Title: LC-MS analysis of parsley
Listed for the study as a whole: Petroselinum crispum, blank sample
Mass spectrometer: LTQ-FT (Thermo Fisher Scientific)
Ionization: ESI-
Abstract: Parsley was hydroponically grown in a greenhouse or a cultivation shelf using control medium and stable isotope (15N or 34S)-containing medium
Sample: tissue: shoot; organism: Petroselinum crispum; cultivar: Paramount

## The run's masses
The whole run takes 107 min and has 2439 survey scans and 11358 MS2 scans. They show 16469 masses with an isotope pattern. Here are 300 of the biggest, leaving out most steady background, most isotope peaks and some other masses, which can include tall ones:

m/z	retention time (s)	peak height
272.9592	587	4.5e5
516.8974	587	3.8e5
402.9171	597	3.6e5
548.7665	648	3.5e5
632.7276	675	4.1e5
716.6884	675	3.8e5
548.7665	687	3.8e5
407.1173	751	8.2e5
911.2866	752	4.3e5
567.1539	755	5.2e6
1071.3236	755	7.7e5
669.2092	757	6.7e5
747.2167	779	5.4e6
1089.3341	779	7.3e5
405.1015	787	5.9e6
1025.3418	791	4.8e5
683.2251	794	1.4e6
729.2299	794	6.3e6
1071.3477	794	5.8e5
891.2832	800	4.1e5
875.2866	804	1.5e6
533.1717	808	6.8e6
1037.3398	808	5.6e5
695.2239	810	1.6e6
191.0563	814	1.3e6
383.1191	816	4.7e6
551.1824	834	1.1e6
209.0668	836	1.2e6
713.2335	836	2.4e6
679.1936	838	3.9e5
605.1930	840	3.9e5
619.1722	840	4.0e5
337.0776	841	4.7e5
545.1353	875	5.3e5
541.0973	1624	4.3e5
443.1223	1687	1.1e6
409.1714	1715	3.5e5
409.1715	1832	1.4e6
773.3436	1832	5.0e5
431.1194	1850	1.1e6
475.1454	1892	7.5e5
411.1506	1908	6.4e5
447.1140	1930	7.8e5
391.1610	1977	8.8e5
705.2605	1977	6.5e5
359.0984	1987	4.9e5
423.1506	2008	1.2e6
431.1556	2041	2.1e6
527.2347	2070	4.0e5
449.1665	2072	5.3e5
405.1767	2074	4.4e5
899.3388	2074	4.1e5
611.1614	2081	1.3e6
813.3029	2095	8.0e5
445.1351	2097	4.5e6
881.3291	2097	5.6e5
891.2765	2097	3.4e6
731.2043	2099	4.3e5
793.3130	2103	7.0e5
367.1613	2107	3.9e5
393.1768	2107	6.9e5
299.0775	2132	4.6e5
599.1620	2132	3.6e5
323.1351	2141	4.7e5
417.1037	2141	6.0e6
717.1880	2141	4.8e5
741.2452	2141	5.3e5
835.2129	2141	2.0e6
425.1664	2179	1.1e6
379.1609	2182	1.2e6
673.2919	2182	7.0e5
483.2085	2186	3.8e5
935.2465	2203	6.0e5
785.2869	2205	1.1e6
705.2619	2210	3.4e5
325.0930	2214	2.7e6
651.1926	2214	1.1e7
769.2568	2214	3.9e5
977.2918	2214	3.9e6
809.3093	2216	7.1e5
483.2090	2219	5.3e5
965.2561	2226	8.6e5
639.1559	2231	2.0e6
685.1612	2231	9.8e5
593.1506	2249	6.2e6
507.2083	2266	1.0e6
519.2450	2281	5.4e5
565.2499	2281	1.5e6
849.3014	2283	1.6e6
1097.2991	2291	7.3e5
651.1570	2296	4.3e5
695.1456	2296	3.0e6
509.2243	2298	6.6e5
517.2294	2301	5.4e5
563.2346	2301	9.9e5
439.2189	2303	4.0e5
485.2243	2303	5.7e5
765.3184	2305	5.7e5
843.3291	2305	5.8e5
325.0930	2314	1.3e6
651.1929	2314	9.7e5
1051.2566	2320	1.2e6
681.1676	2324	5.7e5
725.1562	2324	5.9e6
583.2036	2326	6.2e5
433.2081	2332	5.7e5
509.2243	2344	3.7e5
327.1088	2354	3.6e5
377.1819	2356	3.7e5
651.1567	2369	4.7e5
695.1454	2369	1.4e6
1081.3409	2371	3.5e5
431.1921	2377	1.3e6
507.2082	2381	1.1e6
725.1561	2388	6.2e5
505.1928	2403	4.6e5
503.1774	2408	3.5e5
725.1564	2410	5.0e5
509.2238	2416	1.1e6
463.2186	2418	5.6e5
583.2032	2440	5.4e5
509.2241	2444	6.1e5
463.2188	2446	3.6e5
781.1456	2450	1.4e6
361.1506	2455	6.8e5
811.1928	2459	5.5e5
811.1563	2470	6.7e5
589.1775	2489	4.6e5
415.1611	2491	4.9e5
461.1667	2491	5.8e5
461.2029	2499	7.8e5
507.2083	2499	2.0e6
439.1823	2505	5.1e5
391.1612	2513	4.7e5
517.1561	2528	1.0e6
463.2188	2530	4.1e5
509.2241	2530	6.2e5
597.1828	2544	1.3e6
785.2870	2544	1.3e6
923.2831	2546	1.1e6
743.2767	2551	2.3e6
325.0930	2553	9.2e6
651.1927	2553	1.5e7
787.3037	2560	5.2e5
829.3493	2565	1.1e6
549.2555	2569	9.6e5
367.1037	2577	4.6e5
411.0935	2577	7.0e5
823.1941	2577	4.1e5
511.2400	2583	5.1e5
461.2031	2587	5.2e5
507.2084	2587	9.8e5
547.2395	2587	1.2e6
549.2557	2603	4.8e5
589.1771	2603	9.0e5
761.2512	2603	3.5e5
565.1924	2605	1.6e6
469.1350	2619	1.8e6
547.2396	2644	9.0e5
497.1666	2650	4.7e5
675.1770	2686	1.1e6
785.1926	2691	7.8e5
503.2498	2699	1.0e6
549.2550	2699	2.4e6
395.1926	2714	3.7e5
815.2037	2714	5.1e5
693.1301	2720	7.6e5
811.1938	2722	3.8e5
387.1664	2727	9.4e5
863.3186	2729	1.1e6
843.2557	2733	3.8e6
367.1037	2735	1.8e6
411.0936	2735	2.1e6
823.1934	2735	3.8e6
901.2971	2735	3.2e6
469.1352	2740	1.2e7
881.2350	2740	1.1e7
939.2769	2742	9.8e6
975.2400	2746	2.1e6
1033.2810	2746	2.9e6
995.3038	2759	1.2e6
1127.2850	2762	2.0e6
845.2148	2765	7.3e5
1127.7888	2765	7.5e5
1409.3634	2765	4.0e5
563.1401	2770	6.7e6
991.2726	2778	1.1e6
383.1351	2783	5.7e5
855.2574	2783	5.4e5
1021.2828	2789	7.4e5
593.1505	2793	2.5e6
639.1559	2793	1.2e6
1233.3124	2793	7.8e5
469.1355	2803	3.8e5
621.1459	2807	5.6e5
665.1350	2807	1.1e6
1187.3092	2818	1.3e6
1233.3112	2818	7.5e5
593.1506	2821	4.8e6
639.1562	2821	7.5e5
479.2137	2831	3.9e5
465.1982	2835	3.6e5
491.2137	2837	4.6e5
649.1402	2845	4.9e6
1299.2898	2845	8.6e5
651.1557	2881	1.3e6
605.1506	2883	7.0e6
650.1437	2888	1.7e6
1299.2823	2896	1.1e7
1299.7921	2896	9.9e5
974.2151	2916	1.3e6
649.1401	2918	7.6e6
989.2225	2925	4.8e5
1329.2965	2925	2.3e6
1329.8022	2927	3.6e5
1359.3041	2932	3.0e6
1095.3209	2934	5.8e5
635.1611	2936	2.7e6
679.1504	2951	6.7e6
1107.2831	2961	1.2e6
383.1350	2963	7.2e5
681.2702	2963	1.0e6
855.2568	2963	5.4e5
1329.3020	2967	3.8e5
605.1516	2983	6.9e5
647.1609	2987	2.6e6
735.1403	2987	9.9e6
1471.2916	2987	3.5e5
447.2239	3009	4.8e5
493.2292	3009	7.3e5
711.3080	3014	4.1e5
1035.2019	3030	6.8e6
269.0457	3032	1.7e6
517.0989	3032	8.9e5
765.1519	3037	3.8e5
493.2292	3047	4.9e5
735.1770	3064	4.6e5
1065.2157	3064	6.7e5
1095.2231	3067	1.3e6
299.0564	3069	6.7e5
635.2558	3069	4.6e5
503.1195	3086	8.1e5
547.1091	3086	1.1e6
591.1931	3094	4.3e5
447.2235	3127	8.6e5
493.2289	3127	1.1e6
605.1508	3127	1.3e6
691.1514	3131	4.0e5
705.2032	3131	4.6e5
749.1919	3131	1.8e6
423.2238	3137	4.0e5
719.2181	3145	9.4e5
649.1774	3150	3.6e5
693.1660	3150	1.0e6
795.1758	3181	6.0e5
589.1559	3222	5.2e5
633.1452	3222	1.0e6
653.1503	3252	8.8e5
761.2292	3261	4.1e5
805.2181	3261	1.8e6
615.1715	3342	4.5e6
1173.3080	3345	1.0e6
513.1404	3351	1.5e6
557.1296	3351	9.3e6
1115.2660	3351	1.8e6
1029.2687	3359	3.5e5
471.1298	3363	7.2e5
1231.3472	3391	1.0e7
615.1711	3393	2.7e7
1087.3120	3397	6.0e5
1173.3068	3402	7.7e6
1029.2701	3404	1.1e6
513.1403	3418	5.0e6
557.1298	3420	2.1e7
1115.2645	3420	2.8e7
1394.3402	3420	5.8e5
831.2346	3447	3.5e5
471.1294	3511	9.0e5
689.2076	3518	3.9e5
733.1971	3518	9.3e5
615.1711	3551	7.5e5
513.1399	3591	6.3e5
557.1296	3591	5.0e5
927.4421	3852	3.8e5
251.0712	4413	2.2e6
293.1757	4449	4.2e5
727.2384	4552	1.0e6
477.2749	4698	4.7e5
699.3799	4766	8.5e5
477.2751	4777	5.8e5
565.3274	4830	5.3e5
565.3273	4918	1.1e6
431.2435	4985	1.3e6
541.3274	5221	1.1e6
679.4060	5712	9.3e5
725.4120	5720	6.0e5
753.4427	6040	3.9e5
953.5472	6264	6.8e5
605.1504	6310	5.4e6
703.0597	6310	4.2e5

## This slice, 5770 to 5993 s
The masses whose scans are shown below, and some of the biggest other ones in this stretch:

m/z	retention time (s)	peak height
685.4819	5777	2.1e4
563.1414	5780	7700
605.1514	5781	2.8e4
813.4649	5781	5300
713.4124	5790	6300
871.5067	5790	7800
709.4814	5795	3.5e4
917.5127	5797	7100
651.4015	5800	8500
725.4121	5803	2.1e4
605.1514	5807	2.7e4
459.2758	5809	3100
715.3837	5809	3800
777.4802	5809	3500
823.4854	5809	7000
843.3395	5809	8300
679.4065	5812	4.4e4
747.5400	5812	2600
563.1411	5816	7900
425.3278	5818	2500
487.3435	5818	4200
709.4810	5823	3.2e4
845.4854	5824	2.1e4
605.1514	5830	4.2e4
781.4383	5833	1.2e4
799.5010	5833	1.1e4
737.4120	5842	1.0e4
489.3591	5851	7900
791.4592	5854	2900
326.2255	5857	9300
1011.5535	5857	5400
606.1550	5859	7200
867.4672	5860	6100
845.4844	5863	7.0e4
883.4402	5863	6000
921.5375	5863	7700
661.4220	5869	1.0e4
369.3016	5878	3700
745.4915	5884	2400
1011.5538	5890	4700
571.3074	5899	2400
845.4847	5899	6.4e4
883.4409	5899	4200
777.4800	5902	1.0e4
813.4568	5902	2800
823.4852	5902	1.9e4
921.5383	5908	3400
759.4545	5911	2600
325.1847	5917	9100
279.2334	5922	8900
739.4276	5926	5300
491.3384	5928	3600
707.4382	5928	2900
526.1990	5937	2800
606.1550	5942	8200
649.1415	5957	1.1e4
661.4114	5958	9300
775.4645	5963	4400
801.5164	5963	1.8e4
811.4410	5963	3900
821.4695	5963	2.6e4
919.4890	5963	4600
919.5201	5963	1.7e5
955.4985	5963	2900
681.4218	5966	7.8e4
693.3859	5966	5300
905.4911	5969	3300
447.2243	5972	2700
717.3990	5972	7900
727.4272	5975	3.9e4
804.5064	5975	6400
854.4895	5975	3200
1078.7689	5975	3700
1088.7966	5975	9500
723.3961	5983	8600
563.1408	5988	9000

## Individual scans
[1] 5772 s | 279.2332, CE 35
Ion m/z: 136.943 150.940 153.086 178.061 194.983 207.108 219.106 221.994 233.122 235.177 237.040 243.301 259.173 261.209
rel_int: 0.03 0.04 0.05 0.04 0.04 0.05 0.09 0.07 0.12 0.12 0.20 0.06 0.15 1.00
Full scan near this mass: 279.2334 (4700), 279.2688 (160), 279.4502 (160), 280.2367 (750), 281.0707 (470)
Tentative composition C18H31O2-. Another ion of the same compound would help confirm this. Some main peaks are unassigned, so the spectrum may be mixed.

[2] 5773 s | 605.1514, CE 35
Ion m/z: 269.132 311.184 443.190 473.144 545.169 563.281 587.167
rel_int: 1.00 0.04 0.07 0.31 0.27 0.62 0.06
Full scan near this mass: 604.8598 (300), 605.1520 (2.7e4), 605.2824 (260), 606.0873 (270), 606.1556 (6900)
Tentative composition C28H29O15-. A better scan would help confirm this.

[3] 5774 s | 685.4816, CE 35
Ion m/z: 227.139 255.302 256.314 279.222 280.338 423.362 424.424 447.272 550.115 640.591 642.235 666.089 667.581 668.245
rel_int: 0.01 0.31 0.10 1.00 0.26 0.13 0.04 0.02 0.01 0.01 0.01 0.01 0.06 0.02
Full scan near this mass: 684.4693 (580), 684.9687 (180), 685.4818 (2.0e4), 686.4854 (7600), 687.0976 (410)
Tentative composition C38H70O8P-. A better scan would help confirm this.

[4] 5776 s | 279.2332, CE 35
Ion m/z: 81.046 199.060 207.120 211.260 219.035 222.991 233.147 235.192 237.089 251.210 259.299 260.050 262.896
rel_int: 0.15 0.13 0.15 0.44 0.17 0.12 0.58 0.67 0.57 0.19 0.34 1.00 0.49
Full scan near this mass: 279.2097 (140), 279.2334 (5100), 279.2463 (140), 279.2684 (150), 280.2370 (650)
Tentative composition C18H31O2-. A better scan would help confirm this. Some main peaks are unassigned, so the spectrum may be mixed.

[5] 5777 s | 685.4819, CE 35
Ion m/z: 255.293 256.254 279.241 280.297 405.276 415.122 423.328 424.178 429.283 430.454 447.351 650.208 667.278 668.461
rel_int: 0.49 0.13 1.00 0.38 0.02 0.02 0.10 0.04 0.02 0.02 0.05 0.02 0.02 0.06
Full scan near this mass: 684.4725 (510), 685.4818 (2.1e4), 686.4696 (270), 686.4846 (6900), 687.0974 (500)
Tentative composition C38H70O8P-. A better scan would help confirm this. Some main peaks are unassigned, so the spectrum may be mixed.

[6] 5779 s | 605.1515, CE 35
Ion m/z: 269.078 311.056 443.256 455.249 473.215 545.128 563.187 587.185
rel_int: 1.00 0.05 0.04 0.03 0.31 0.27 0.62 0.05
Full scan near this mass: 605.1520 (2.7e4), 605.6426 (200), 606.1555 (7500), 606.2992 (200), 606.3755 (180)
Tentative composition C28H29O15-. A better scan would help confirm this. Some main peaks are unassigned, so the spectrum may be mixed.

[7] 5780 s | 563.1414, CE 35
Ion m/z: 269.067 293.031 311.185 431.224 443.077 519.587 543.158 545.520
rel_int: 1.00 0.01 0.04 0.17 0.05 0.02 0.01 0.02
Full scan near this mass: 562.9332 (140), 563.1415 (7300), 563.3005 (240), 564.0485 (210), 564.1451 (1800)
Tentative composition C26H27O14-. A better scan would help confirm this. Estimated probability 0.73.
Assigned peaks:
- 443.077: C25H15O8-
- 269.067: C12H13O7-

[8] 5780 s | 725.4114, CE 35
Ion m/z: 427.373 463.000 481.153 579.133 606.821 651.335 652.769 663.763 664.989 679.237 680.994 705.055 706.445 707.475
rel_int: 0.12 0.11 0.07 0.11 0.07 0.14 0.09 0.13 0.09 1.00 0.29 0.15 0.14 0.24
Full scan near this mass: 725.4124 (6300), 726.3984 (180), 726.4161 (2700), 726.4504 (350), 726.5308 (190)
Tentative composition C38H61O13-. Some main peaks are unassigned, so the spectrum may be mixed.

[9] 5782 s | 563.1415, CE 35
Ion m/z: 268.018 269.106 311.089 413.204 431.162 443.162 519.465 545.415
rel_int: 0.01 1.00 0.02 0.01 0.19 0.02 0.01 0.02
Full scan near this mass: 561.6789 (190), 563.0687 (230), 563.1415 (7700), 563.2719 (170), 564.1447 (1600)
Tentative composition C26H27O14-. A better scan would help confirm this. Some main peaks are unassigned, so the spectrum may be mixed.

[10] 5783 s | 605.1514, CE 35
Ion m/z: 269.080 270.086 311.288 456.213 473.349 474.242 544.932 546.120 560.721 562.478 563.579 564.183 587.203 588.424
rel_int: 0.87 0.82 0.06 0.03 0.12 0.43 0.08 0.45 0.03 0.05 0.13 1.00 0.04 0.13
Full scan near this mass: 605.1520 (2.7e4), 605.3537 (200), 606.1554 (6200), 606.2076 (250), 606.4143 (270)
Tentative composition C28H29O15-. Some main peaks are unassigned, so the spectrum may be mixed.

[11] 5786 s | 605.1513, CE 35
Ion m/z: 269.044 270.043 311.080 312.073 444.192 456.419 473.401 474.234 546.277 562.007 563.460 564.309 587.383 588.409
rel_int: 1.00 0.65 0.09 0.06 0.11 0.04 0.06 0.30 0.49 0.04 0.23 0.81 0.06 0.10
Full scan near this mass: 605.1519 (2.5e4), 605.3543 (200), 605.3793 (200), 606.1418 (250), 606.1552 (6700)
Tentative composition C28H29O15-. A better scan would help confirm this. Some main peaks are unassigned, so the spectrum may be mixed.

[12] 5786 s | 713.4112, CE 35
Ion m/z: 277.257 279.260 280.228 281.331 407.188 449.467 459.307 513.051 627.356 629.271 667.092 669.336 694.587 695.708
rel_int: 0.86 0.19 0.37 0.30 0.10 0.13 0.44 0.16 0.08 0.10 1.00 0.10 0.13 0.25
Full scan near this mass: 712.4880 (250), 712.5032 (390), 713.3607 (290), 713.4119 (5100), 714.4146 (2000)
Tentative composition C37H61O13-. A better scan would help confirm this. Some main peaks are unassigned, so the spectrum may be mixed.

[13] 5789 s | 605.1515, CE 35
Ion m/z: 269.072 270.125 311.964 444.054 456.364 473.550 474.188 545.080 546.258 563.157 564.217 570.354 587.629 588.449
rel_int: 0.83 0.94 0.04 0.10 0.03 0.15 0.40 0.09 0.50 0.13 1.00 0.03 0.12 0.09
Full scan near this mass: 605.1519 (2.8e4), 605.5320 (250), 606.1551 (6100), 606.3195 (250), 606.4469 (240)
Tentative composition C28H29O15-. A better scan would help confirm this. Some main peaks are unassigned, so the spectrum may be mixed.

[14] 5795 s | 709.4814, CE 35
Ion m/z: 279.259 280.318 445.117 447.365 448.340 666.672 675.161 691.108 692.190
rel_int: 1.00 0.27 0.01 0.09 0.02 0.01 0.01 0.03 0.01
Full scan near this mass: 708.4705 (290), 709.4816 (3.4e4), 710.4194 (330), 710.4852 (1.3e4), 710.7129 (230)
Tentative composition C40H70O8P-. A better scan would help confirm this. Some main peaks are unassigned, so the spectrum may be mixed.

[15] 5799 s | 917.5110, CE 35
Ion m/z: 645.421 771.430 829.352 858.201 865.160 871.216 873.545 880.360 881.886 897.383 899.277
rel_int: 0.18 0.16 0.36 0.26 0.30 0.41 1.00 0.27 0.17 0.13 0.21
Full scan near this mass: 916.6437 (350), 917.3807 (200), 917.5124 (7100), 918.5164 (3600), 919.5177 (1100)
Tentative composition C46H77O18-. Some main peaks are unassigned, so the spectrum may be mixed.

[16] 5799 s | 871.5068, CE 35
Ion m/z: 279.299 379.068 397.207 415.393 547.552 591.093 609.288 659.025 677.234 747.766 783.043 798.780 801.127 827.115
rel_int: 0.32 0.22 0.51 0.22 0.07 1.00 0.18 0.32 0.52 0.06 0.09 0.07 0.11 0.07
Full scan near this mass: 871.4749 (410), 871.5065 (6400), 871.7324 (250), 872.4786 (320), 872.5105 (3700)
Tentative composition C45H75O16-. Some main peaks are unassigned, so the spectrum may be mixed.

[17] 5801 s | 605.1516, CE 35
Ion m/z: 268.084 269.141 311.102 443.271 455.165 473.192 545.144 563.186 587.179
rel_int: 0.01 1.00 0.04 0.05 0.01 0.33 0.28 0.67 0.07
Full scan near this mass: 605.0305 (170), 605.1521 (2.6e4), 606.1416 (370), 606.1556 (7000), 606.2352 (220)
Tentative composition C28H29O15-. A better scan would help confirm this. Some main peaks are unassigned, so the spectrum may be mixed.

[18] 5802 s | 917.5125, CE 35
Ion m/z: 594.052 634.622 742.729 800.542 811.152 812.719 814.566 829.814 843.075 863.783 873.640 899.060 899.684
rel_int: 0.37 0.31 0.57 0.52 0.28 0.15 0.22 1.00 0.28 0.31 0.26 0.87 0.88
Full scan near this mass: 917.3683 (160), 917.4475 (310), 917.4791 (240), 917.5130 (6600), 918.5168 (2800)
Tentative composition C46H77O18-. A better scan would help confirm this. Some main peaks are unassigned, so the spectrum may be mixed.

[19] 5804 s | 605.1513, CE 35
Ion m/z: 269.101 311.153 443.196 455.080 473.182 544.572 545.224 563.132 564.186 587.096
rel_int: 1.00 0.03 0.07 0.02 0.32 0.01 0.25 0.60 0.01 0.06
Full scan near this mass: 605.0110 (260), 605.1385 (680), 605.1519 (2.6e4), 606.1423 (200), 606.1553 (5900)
Tentative composition C28H29O15-. A better scan would help confirm this.

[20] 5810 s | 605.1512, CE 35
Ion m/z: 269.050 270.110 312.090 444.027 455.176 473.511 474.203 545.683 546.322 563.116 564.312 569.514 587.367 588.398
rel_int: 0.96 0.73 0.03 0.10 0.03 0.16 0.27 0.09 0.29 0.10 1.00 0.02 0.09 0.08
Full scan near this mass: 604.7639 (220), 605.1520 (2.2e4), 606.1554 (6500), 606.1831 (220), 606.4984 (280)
Tentative composition C28H29O15-. Some main peaks are unassigned, so the spectrum may be mixed.

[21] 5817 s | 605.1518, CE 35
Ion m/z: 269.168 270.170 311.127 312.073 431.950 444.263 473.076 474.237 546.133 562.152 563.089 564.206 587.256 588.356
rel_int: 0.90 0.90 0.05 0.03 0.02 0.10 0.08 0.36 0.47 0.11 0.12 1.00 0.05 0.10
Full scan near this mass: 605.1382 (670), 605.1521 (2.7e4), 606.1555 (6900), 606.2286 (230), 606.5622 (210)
Tentative composition C28H29O15-. A better scan would help confirm this. Some main peaks are unassigned, so the spectrum may be mixed.

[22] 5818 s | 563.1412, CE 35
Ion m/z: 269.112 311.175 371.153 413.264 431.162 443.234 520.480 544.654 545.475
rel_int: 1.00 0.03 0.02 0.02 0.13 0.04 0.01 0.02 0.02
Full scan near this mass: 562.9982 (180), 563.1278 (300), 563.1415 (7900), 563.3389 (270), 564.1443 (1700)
Ion formula C26H27O14-; adduct and structure open. A better scan would help confirm this. Some main peaks are unassigned, so the spectrum may be mixed.

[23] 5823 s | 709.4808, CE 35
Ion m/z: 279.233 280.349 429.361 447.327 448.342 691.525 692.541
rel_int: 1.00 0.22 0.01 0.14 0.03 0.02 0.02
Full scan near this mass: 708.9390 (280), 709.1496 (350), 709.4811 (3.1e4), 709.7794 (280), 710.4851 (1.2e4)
C40H70O8P-; most likely C40H71O8P as [M-H]-. No structure assigned. Estimated probability 0.75.
Assigned peaks:
- 279.233: C18H31O2-
Ranked candidates for C40H71O8P [M-H]-:
- CCCCC=CCC=CCCCCCCCC(=O)OCC(COP(=O)(O)OCC)OC(=O)CCCCCCCC=CCC=CCCCCC (12%)
- CCCCCC=CCC=CCCCCCCCC(=O)OCC(COP(=O)(O)OC)OC(=O)CCCCCCCC=CCC=CCCCCC (6%)
- CCCC=CCC=CCCCCCCCC(=O)OCC(COP(=O)(O)OCCC)OC(=O)CCCCCCCC=CCC=CCCCCC (4%)
- not listed (78%)

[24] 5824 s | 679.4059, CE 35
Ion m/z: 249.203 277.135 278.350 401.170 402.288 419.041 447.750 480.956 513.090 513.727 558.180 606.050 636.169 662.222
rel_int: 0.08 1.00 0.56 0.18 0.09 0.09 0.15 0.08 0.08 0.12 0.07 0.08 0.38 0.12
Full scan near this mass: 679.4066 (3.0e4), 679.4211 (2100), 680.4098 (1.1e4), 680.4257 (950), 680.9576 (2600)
Tentative composition C37H59O11-. Some main peaks are unassigned, so the spectrum may be mixed.

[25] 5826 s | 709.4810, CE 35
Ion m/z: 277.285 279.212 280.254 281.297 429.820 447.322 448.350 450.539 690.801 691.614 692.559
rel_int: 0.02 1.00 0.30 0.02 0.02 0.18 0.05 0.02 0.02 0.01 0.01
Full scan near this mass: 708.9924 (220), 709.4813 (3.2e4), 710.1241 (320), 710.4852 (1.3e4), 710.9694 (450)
Tentative composition C40H70O8P-. A better scan would help confirm this. Estimated probability 0.73.
Assigned peaks:
- 279.212: C21H27-
Ranked candidates for C40H71O8P [M-H]-:
- CCCCC=CCC=CCCCCCCCC(=O)OCC(COP(=O)(O)OCC)OC(=O)CCCCCCCC=CCC=CCCCCC (7%)
- CCCCCC=CCC=CCCCCCCCC(=O)OCC(COP(=O)(O)OC)OC(=O)CCCCCCCC=CCC=CCCCCC (4%)
- not listed (89%)

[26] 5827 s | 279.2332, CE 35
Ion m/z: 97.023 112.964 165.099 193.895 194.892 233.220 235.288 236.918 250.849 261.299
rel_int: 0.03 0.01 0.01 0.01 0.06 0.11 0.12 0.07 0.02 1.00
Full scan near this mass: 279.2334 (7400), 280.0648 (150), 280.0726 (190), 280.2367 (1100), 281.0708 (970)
Tentative composition C18H31O2-. A better scan would help confirm this. Some main peaks are unassigned, so the spectrum may be mixed.

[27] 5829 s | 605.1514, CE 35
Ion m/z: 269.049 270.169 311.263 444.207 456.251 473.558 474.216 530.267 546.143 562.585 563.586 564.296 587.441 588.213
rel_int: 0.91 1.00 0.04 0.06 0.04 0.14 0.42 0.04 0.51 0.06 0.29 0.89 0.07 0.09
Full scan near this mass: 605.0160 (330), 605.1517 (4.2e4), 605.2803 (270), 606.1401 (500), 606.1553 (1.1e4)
Tentative composition C28H29O15-. A better scan would help confirm this. Some main peaks are unassigned, so the spectrum may be mixed.

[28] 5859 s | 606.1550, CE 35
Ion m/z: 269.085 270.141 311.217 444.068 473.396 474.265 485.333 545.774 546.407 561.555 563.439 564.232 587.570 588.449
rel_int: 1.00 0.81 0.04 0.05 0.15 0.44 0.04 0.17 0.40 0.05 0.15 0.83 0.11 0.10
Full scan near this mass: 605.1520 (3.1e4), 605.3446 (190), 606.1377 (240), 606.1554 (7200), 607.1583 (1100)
Tentative composition C28H29O15-. What was isolated is the M+1 isotope of that ion.

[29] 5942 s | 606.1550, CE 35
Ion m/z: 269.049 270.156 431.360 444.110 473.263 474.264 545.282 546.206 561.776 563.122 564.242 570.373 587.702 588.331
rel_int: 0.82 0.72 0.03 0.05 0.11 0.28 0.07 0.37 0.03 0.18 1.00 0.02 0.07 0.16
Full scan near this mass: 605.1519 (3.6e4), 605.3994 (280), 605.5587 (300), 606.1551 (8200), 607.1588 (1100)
Tentative composition C28H29O15-. What was isolated is the M+1 isotope of that ion.

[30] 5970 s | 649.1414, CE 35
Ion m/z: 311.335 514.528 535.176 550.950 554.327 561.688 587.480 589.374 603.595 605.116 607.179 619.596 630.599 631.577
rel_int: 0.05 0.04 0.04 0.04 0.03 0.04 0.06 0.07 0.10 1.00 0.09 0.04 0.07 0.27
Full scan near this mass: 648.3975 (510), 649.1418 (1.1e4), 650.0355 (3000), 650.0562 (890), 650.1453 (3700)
Candidate ion formulas, none certain: C29H29O17-, score 0.27; C21H35N2O17P2-, score 0.11.

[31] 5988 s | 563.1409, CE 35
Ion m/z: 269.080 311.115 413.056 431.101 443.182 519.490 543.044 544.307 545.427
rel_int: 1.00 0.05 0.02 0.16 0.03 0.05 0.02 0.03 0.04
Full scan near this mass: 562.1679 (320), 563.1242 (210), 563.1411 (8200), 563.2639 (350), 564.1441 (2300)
Tentative composition C26H27O14-. A better scan would help confirm this.

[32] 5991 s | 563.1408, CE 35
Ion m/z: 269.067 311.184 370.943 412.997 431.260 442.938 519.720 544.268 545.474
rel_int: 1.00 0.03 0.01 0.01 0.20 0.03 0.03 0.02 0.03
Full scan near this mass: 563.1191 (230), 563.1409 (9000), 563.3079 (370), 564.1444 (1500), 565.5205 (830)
Ion formula C26H27O14-; adduct and structure open. Estimated probability 0.91.
Assigned peaks:
- 269.067: C12H13O7-
Ranked candidates for C26H28O14 [M-H]-:
- Schaftoside, O=c1cc(-c2ccc(O)cc2)oc2c(C3OCC(O)C(O)C3O)c(O)c(C3OC(CO)C(O)C(O)C3O)c(O)c12 (13%)
- Isoschaftoside, O=c1cc(-c2ccc(O)cc2)oc2c(C3OC(CO)C(O)C(O)C3O)c(O)c(C3OCC(O)C(O)C3O)c(O)c12 (3%)
- not listed (84%)

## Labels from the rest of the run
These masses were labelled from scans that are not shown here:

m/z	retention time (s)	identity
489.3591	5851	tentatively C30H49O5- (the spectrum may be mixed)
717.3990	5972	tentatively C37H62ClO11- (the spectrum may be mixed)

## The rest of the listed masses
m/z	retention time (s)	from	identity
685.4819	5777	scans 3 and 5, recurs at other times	tentatively C38H70O8P- (perhaps background, or a peak's tail)
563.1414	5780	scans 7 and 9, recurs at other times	tentatively C26H27O14- (perhaps background, or a peak's tail)
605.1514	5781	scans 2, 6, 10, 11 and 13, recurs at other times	tentatively C28H29O15- (perhaps background, or a peak's tail)
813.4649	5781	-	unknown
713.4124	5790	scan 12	tentatively C37H61O13- (the spectrum may be mixed)
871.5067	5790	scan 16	tentatively C45H75O16- (the spectrum may be mixed)
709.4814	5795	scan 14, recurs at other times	tentatively C40H70O8P- (the spectrum may be mixed) (perhaps background, or a peak's tail)
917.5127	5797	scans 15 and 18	tentatively C46H77O18- (the spectrum may be mixed)
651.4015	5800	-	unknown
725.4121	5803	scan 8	tentatively C38H61O13- (the spectrum may be mixed)
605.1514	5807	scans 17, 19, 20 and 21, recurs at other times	tentatively C28H29O15- (the spectrum may be mixed) (perhaps background, or a peak's tail)
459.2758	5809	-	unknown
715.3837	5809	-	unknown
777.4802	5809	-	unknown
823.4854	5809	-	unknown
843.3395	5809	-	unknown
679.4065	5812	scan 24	tentatively C37H59O11- (the spectrum may be mixed)
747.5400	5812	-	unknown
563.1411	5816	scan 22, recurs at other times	probably C26H27O14- (the spectrum may be mixed) (perhaps background, or a peak's tail)
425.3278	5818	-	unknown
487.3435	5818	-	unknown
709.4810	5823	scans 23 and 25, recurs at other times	probably C40H71O8P [M-H]- (perhaps background, or a peak's tail)
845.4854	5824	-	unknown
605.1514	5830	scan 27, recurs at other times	tentatively C28H29O15- (the spectrum may be mixed) (perhaps background, or a peak's tail)
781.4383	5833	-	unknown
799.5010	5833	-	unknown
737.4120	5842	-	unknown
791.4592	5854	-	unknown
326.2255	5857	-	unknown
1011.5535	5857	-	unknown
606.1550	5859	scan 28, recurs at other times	perhaps an isotope peak of C28H29O15- (perhaps background, or a peak's tail)
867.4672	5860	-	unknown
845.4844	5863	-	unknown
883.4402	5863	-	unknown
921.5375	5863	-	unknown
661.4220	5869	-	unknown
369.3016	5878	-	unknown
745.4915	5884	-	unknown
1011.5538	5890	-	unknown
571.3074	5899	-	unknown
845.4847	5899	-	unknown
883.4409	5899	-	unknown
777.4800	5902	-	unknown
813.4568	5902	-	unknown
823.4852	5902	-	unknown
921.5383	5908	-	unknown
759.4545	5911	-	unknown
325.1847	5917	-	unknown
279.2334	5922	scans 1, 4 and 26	tentatively C18H31O2- (the spectrum may be mixed)
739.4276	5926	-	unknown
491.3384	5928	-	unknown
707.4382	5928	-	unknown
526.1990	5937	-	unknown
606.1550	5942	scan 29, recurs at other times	perhaps an isotope peak of C28H29O15- (perhaps background, or a peak's tail)
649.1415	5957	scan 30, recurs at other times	unknown (perhaps background, or a peak's tail)
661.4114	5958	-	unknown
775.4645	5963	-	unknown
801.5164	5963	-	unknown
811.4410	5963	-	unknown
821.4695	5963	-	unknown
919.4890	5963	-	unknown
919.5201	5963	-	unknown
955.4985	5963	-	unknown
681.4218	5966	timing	probably [M-H]- of the molecule that gives 717.3990 (tentatively C37H62O11)
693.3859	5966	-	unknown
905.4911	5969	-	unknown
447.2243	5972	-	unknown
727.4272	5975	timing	probably [M+HCOO]- of the molecule that gives 717.3990 (tentatively C37H62O11)
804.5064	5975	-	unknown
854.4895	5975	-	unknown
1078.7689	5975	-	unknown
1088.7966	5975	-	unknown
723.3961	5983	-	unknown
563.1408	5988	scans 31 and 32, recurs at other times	tentatively C26H27O14- (perhaps background, or a peak's tail)

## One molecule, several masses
- At 5972 s, 3 masses probably come from one molecule, C37H62O11: 717.3990 [M+Cl]-, 681.4218 [M-H]- and 727.4272 [M+HCOO]-.